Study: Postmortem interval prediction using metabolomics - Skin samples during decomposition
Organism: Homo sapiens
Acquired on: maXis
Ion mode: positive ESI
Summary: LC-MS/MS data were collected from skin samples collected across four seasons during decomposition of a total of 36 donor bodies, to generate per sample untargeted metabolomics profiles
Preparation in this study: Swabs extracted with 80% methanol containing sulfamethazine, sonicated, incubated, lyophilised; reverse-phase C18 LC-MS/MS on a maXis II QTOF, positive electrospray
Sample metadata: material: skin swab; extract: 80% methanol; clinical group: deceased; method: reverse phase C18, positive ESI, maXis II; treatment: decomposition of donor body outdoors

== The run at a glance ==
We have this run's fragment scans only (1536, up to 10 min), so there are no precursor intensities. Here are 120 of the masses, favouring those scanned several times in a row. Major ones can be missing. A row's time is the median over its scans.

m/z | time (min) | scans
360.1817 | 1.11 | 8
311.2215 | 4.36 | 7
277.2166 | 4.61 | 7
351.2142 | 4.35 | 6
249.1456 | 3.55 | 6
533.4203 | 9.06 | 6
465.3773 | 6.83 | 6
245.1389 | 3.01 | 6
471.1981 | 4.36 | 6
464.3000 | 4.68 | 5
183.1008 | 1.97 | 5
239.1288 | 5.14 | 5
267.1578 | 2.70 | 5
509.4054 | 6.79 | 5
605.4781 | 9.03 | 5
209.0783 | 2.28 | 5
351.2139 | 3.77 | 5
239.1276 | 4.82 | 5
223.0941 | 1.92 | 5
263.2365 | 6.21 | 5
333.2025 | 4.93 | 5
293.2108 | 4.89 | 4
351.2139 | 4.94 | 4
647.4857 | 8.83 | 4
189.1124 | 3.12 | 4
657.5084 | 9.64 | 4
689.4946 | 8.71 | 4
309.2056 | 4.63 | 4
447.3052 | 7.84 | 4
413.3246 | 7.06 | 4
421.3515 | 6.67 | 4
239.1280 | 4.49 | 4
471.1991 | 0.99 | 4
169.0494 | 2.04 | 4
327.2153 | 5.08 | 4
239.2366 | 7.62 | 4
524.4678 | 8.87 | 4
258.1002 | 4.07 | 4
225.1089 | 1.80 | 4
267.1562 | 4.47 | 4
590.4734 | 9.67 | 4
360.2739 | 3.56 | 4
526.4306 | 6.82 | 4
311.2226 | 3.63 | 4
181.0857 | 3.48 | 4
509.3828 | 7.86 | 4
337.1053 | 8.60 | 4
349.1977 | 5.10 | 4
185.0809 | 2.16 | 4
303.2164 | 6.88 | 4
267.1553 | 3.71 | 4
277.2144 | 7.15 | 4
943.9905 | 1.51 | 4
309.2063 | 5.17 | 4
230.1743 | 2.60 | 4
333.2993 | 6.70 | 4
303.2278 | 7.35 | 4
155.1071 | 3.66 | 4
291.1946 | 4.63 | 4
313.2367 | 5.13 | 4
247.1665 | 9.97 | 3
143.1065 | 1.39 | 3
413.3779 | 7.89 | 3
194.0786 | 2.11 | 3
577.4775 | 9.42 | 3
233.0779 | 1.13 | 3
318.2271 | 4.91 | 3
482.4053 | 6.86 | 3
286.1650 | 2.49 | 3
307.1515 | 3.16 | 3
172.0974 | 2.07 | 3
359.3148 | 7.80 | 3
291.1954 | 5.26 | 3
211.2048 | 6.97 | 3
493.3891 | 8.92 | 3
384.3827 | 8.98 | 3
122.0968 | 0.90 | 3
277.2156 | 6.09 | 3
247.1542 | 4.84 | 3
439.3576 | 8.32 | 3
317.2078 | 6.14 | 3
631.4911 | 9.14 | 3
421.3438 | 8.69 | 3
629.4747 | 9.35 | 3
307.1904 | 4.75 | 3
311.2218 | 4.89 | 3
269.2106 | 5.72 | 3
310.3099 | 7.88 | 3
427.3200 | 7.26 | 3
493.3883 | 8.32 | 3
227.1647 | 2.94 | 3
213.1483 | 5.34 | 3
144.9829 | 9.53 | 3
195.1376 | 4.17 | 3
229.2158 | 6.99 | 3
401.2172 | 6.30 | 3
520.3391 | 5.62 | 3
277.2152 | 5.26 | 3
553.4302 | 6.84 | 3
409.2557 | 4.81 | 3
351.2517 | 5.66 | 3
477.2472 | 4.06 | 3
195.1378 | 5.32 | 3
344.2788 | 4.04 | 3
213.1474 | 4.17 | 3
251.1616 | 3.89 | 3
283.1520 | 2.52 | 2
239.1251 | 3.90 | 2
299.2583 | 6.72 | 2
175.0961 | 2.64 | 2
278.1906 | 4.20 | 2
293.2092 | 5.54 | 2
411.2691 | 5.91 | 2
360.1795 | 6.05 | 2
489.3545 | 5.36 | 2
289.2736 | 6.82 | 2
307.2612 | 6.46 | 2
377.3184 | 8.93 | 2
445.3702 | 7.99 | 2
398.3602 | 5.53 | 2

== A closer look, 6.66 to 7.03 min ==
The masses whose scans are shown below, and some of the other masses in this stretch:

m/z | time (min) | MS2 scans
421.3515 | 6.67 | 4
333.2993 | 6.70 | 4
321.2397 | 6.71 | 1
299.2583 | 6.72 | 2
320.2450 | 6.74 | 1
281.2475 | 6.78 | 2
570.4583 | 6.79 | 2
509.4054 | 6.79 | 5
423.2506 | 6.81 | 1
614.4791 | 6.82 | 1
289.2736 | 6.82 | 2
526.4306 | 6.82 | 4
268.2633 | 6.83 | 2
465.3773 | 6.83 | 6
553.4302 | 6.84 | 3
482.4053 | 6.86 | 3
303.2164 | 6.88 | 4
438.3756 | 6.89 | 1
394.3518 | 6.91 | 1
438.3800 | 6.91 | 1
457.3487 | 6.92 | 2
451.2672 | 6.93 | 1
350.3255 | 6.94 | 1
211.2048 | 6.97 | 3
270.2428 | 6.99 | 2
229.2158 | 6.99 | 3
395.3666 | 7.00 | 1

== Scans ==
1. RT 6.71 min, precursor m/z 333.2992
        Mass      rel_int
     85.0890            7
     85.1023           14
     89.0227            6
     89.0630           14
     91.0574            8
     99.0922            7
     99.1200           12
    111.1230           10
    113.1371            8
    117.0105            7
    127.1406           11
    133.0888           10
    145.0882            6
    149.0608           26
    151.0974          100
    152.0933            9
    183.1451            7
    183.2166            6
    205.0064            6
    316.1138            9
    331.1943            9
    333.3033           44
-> C19H41O4+; most likely C19H40O4 as [M+H]+. No structure assigned. (p = 0.81). Class: Organooxygen compounds.
Candidates for C19H40O4 [M+H]+, with the chance of each: 2-[2-(2-tridecoxyethoxy)ethoxy]ethanol, CCCCCCCCCCCCCOCCOCCOCCO, p=0.40; 2-[2-[2-(11-methyldodecoxy)ethoxy]ethoxy]ethanol, CC(C)CCCCCCCCCCOCCOCCOCCO, p=0.03; other, p=0.57
Peaks: 85.1023 C6H13+; 89.0227 C3H5O3+; 151.0974 C6H15O4+; 333.3033 C19H41O4+ (precursor)

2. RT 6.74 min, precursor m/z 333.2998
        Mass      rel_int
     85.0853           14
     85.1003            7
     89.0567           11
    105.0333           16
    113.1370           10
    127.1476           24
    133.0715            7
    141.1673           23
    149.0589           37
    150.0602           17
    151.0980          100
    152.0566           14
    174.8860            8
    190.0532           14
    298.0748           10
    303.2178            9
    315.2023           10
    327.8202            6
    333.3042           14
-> Tentatively 2-[2-(2-tridecoxyethoxy)ethoxy]ethanol, CCCCCCCCCCCCCOCCOCCOCCO or a related isomer (C19H40O4, [M+H]+).

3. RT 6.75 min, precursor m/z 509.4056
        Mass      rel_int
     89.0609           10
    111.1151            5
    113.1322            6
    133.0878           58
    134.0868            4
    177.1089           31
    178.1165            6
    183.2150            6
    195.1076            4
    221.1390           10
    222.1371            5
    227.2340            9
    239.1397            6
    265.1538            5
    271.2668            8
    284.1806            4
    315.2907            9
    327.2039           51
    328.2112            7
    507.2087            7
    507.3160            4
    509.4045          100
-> Best ion formula, uncertain: C27H57O8+. This scan alone may not settle the call. (p = 0.78).
Peaks: 113.1322 C8H17+; 315.2907 C19H39O3+; 327.2039 C14H31O8+; 509.4045 C27H57O8+ (precursor)

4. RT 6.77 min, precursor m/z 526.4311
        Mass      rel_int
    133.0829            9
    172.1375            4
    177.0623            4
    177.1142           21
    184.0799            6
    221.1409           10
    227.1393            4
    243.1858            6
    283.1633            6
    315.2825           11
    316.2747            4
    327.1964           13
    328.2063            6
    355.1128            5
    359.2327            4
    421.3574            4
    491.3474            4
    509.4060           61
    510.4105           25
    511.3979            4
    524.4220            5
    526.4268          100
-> Best ion formula, uncertain: C27H60NO8+. (p = 0.88). Class: Organooxygen compounds. This scan alone may not settle the call.
Peaks: 184.0799 C5H14NO6+; 509.4060 C27H57O8+ loss of NH3; 526.4268 C27H60NO8+ (precursor)

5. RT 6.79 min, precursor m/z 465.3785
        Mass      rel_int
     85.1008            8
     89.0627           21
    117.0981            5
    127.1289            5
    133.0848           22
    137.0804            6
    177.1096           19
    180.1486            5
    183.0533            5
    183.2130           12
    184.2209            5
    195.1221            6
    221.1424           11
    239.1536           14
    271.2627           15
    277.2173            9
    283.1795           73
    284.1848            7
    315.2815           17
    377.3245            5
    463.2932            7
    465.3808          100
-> Best ion formula, uncertain: C25H53O7+. This scan alone may not settle the call. Some main peaks are unassigned, so the spectrum may be mixed.

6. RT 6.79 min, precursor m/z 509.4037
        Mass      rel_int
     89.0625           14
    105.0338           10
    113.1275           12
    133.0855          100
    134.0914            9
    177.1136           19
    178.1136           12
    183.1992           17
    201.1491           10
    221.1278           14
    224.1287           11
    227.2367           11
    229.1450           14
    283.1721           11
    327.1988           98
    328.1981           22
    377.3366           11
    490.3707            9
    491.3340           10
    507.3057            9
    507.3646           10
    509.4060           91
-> Best ion formula, uncertain: C27H57O8+. (p = 0.58).
Candidates for C27H56O8 [M+H]+, with the chance of each: CCCCCCCC(CCCCC)OCCOCCOCCOCCOCCOCCOCCO, p=0.04; CCCCCCCCCCCCCOCCOCCOCCOCCOCCOCCOCCO, p=0.03; CCCCCCCCC(CCCC)OCCOCCOCCOCCOCCOCCOCCO, p=0.03; CC(C)CCCCCCCCCCOCCOCCOCCOCCOCCOCCOCCO, p=0.03; other, p=0.87
Peaks: 105.0338 C7H5O+; 201.1491 C11H21O3+; 227.2367 C15H31O+; 229.1450 C12H21O4+; 327.1988 C14H31O8+; 509.4060 C27H57O8+ (precursor)

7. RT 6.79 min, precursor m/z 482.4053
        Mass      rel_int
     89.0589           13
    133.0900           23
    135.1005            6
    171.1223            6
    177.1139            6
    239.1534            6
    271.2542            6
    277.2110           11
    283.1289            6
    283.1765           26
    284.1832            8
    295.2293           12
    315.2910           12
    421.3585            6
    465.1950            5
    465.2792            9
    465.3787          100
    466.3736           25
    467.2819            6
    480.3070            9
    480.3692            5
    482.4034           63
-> Best ion formula, uncertain: C25H56NO7+. Another ion of the same compound would help confirm this. (p = 0.80).
Peaks: 135.1005 C6H15O3+; 283.1765 C12H27O7+; 465.3787 C25H53O7+ loss of NH3; 466.3736 C24H52NO7+ loss of CH4; 482.4034 C25H56NO7+ (precursor)

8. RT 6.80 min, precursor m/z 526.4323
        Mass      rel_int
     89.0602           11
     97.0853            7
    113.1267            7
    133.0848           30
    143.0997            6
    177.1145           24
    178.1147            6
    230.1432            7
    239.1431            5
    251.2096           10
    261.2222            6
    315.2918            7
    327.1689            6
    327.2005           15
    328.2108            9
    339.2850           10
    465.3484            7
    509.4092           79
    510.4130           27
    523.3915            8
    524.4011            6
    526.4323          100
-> Best ion formula, uncertain: C27H60NO8+. This scan alone may not settle the call. (p = 0.83).
Peaks: 261.2222 C18H29O+; 327.2005 C14H31O8+; 509.4092 C27H57O8+ loss of NH3; 526.4323 C27H60NO8+ (precursor)

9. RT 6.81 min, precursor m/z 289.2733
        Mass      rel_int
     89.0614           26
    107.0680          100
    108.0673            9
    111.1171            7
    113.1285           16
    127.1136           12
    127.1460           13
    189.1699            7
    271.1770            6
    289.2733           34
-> Ion formula C17H37O3+; adduct and structure open. This scan alone may not settle the call. Some main peaks are unassigned, so the spectrum may be mixed.

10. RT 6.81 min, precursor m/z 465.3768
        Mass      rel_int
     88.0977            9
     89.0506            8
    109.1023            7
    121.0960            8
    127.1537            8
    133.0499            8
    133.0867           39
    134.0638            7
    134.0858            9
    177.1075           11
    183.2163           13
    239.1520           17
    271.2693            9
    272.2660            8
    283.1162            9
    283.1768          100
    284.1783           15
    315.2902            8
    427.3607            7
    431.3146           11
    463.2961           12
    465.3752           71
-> Best ion formula, uncertain: C25H53O7+. (p = 0.59).
Candidates for C25H52O7 [M+H]+, with the chance of each: CCCCCCCCCCCCCOCCOCCOCCOCCOCCOCCO, p=0.20; CCCCCCCC(CCCCC)OCCOCCOCCOCCOCCOCCO, p=0.09; CCCCCCCCC(CCCC)OCCOCCOCCOCCOCCOCCO, p=0.08; CCCCCCC(CCCCC)COCCOCCOCCOCCOCCOCCO, p=0.05; CCCCCCCCCCCCCCOCCOCCOCCOCCOCC(O)CO, p=0.03; other, p=0.55
Peaks: 109.1023 C8H13+; 133.0499 C5H9O4+; 283.1768 C12H27O7+; 315.2902 C19H39O3+; 465.3752 C25H53O7+ (precursor)

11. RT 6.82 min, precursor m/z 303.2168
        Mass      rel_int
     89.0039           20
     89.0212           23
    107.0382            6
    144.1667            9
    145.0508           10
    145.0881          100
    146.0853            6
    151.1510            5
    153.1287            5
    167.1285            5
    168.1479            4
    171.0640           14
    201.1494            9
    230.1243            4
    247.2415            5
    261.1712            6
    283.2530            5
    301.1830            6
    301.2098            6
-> Ion formula C16H31O5+; adduct and structure open. This scan alone may not settle the call. Some main peaks are unassigned, so the spectrum may be mixed.

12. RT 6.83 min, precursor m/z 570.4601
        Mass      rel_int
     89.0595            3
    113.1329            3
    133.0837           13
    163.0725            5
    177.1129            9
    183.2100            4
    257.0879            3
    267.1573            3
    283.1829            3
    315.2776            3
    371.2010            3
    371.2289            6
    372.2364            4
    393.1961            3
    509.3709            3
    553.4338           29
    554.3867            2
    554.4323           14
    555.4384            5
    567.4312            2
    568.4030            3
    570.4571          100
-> Best ion formula, uncertain: C29H64NO9+. Another ion of the same compound would help confirm this. (p = 0.69).
Peaks: 89.0595 C4H9O2+; 113.1329 C8H17+; 177.1129 C8H17O4+; 183.2100 C13H27+; 257.0879 C8H17O9+; 267.1573 C15H23O4+; 371.2289 C16H35O9+; 553.4338 C29H61O9+ loss of NH3; 554.4323 C28H60NO9+ loss of CH4; 570.4571 C29H64NO9+ (precursor)

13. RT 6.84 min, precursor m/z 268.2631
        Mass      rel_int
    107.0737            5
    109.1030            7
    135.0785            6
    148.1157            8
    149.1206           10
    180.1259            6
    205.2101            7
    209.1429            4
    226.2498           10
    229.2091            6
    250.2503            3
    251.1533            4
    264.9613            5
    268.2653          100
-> Best ion formula, uncertain: C17H34NO+. This scan alone may not settle the call.

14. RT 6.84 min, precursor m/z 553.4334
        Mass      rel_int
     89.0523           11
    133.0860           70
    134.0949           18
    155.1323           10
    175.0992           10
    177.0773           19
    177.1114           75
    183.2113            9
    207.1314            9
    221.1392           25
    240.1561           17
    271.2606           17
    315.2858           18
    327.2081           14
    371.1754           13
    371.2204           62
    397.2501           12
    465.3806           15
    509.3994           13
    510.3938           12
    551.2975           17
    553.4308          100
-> Best ion formula, uncertain: C29H61O9+. This scan alone may not settle the call. (p = 0.72).
Candidates for C29H60O9 [M+H]+, with the chance of each: CCCCCCCCCCCCCOCCOCCOCCOCCOCCOCCOCCOCCO, p=0.06; CC(C)CCCCCCCCCCOCCOCCOCCOCCOCCOCCOCCOCCO, p=0.04; other, p=0.90
Peaks: 133.0860 C6H13O3+; 177.0773 C7H13O5+; 177.1114 C8H17O4+; 183.2113 C13H27+; 221.1392 C10H21O5+; 271.2606 C17H35O2+; 465.3806 C25H53O7+ loss of C4H8O2; 553.4308 C29H61O9+ (precursor)

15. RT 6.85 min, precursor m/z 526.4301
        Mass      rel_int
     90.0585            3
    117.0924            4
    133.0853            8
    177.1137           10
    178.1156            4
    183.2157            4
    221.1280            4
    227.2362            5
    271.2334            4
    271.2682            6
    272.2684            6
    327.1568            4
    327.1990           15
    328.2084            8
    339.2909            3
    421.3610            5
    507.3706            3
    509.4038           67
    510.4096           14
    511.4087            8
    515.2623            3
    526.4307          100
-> C27H60NO8+; most likely C27H56O8 as [M+NH4]+. No structure assigned. (p = 0.85). Class: Organooxygen compounds. This scan alone may not settle the call.
Candidates for C27H56O8 [M+NH4]+, with the chance of each: CCCCCCCCCCCCCOCCOCCOCCOCCOCCOCCOCCO, p=0.18; CC(C)CCCCCCCCCCOCCOCCOCCOCCOCCOCCOCCO, p=0.13; other, p=0.69
Peaks: 117.0924 C6H13O2+; 227.2362 C15H31O+; 327.1990 C14H31O8+; 509.4038 C27H57O8+ loss of NH3; 526.4307 C27H60NO8+ (precursor)

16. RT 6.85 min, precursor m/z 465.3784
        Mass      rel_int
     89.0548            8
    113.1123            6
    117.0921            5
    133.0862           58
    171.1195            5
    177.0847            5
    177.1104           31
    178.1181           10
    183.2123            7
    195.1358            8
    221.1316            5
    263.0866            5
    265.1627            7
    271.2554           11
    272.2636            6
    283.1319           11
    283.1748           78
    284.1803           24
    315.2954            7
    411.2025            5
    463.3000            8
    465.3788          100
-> Best ion formula, uncertain: C25H53O7+. (p = 0.57).
Candidates for C25H52O7 [M+H]+, with the chance of each: CCCCCCCCCCCCCOCCOCCOCCOCCOCCOCCO, p=0.20; CCCCCCCCC(CCCC)OCCOCCOCCOCCOCCOCCO, p=0.07; CCCCCCCC(CCCCC)OCCOCCOCCOCCOCCOCCO, p=0.06; CCCCCCC(CCCCC)COCCOCCOCCOCCOCCOCCO, p=0.04; CCCCCCCCOCCOCCOCCOCCOCCOCCOCCCCC, p=0.04; other, p=0.59
Peaks: 117.0921 C6H13O2+; 183.2123 C13H27+; 265.1627 C12H25O6+; 283.1748 C12H27O7+; 465.3788 C25H53O7+ (precursor)

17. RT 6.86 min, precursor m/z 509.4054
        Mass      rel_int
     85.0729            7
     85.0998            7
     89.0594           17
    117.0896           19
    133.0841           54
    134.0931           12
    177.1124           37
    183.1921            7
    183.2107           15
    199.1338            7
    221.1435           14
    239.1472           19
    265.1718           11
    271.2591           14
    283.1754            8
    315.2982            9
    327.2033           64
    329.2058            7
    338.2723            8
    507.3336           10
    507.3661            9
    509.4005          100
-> Appears at about the same time as scan 15, and together they fit one molecule, C27H56O8, as [M+NH4]+ there and [M+H]+ here. So this ion is probably C27H57O8+.
Candidates for C27H56O8 [M+H]+, with the chance of each: CC(C)CCCCCCCCCCOCCOCCOCCOCCOCCOCCOCCO, p=0.09; CCCCCCCCCCCCCOCCOCCOCCOCCOCCOCCOCCO, p=0.07; CCCCCCCC(CCCCC)OCCOCCOCCOCCOCCOCCOCCO, p=0.04; CCCCCCCOCCOCCOCCOCCOCCOCCOCCOCCCCCC, p=0.04; CCCCCCCCC(CCCC)OCCOCCOCCOCCOCCOCCOCCO, p=0.04; other, p=0.72
Peaks: 85.0998 C6H13+; 117.0896 C6H13O2+; 183.2107 C13H27+; 199.1338 C11H19O3+; 239.1472 C10H23O6+; 283.1754 C12H27O7+; 327.2033 C14H31O8+; 509.4005 C27H57O8+ (precursor)

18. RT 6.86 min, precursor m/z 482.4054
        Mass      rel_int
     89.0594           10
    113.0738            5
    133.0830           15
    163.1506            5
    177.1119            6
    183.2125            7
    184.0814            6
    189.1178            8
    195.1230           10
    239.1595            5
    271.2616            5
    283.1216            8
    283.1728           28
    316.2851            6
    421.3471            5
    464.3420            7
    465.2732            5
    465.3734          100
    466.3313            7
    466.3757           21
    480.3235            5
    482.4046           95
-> Ion formula C25H56NO7+; adduct and structure open. This scan alone may not settle the call.

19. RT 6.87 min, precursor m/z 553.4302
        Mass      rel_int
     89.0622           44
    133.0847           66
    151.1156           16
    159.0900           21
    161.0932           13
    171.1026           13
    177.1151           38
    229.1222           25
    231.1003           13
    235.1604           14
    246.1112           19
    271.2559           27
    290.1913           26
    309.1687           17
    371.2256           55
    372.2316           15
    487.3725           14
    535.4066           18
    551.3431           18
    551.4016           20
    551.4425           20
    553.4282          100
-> Best ion formula, uncertain: C29H61O9+. This scan alone may not settle the call. Some main peaks are unassigned, so the spectrum may be mixed.

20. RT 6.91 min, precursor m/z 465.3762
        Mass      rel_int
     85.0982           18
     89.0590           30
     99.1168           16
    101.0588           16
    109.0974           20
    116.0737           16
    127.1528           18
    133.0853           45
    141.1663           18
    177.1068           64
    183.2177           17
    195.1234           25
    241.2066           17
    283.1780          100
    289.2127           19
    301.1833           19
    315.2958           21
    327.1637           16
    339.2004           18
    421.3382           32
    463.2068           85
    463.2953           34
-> Low-mass fragments fit 99.1168 C7H15+, 89.0590 C4H9O2+. No confident formula. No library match.

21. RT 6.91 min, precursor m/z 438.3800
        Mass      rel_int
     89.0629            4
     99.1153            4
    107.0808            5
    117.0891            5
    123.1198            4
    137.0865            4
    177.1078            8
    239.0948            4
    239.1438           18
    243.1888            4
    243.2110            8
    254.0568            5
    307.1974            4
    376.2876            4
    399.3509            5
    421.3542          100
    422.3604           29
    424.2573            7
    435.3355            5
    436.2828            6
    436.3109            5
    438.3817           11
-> C23H52NO6+; most likely C23H48O6 as [M+NH4]+. No structure assigned. This scan alone may not settle the call. (p = 0.72).
Candidates for C23H48O6 [M+NH4]+, with the chance of each: 2-[2-[2-[2-(2-tridecoxyethoxy)ethoxy]ethoxy]ethoxy]ethanol, CCCCCCCCCCCCCOCCOCCOCCOCCOCCO, p=0.10; CC(C)CCCCCCCCCCOCCOCCOCCOCCOCCO, p=0.03; other, p=0.87
Peaks: 99.1153 C7H15+; 421.3542 C23H49O6+ loss of NH3; 438.3817 C23H52NO6+ (precursor)

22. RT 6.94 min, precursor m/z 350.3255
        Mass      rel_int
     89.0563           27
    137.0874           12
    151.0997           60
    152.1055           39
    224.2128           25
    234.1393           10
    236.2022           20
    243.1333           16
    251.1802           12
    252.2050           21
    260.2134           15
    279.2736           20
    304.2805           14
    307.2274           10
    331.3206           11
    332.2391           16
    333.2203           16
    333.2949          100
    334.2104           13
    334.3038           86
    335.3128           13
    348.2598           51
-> Best ion formula, uncertain: C19H44NO4+. This scan alone may not settle the call.

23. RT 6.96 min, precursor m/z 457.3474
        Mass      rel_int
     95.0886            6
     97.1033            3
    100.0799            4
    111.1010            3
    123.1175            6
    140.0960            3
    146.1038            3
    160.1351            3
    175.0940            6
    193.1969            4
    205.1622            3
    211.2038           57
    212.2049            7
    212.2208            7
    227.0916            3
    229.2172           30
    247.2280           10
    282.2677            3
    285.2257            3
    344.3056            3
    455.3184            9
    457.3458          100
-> Low-mass fragments fit 160.1351 C8H18NO2+, 123.1175 C9H15+. No confident formula. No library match.

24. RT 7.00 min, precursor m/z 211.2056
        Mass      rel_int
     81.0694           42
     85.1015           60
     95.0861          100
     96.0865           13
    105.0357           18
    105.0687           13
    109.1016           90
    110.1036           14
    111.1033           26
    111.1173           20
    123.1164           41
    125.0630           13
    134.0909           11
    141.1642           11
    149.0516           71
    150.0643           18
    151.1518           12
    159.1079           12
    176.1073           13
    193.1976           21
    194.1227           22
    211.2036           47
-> Best ion formula, uncertain: C14H27O+. (p = 0.81).
Peaks: 81.0694 C6H9+; 85.1015 C6H13+; 95.0861 C7H11+; 109.1016 C8H13+; 111.1173 C8H15+; 123.1164 C9H15+ loss of C5H12O; 141.1642 C10H21+ loss of C4H6O; 211.2036 C14H27O+ (precursor)

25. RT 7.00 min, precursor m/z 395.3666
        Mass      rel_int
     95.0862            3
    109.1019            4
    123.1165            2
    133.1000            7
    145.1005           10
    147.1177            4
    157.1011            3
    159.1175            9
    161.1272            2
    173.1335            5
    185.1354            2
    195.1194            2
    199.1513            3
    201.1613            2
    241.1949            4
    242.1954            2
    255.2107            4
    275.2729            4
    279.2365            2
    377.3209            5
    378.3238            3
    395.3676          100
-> Best ion formula, uncertain: C29H47+. (p = 0.86). Class: Steroids and steroid derivatives. This scan alone may not settle the call.
Candidates, with the chance of each: Ikshusterol, CCC(CCC(C)C1CCC2C3C(O)C=C4CC(O)CCC4(C)C3CCC12C)C(C)C as [M+H-2H2O]+, p=0.15; Stigmast-4-ene-3,6-diol, CCC(CCC(C)C1CCC2C3CC(O)C4=CC(O)CCC4(C)C3CCC12C)C(C)C as [M+H-2H2O]+, p=0.04; CCC(CCC(C)C1CCC2C3C=CC4=CC=CCC4(C)C3CCC12C)C(C)C as [M+H]+, p=0.03; other, p=0.78
Peaks: 95.0862 C7H11+; 109.1019 C8H13+; 123.1165 C9H15+; 133.1000 C10H13+; 145.1005 C11H13+; 147.1177 C11H15+; 157.1011 C12H13+; 159.1175 C12H15+; 173.1335 C13H17+; 241.1949 C18H25+; 255.2107 C19H27+; 275.2729 C20H35+; 395.3676 C29H47+ (precursor)

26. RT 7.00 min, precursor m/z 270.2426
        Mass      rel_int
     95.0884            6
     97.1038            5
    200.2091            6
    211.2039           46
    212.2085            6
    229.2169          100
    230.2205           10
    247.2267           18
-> Best ion formula, uncertain: C16H32NO2+. This scan alone may not settle the call. (p = 0.82).
Peaks: 211.2039 C14H27O+ loss of C2H5NO; 229.2169 C14H29O2+ loss of C2H3N

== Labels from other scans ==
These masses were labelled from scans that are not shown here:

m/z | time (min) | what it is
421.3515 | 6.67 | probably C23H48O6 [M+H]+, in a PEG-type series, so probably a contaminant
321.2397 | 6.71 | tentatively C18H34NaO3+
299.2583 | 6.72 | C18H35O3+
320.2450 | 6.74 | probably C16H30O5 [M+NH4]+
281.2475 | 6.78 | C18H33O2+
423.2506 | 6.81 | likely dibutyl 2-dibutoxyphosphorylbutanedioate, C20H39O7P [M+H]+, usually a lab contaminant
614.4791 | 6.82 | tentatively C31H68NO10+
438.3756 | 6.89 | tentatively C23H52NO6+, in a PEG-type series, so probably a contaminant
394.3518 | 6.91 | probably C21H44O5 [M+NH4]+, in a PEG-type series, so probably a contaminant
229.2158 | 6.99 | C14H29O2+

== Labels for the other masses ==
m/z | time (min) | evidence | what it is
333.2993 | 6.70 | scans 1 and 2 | tentatively 2-[2-(2-tridecoxyethoxy)ethoxy]ethanol or an isomer, C19H40O4 [M+H]+, usually a lab contaminant
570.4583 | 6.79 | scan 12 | tentatively C29H64NO9+, in a PEG-type series, so probably a contaminant
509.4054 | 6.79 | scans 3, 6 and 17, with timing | probably [M+H]+ of the molecule that gives 526.4306 (C27H56O8), in a PEG-type series, so probably a contaminant
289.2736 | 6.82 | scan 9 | probably C17H37O3+ (the spectrum may be mixed), in a PEG-type series, so probably a contaminant
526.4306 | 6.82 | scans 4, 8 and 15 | probably C27H56O8 [M+NH4]+, in a PEG-type series, so probably a contaminant
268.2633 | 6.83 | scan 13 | tentatively C17H34NO+
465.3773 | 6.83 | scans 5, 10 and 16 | tentatively C25H53O7+ (the spectrum may be mixed), in a PEG-type series, so probably a contaminant
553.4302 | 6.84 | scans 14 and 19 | tentatively C29H61O9+, in a PEG-type series, so probably a contaminant
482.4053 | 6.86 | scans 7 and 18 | tentatively C25H56NO7+, in a PEG-type series, so probably a contaminant
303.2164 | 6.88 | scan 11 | probably C16H31O5+ (the spectrum may be mixed)
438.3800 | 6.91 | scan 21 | probably C23H48O6 [M+NH4]+, in a PEG-type series, so probably a contaminant
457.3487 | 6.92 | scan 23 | unknown
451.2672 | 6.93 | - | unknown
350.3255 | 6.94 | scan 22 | tentatively C19H44NO4+, in a PEG-type series, so probably a contaminant
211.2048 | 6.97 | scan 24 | tentatively C14H27O+
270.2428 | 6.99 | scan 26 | tentatively C16H32NO2+
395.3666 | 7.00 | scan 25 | tentatively C29H47+

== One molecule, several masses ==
- At 6.82 min, 2 masses probably come from one molecule, C27H56O8, in a PEG-type series, so probably a contaminant: 526.4306 [M+NH4]+ and 509.4054 [M+H]+.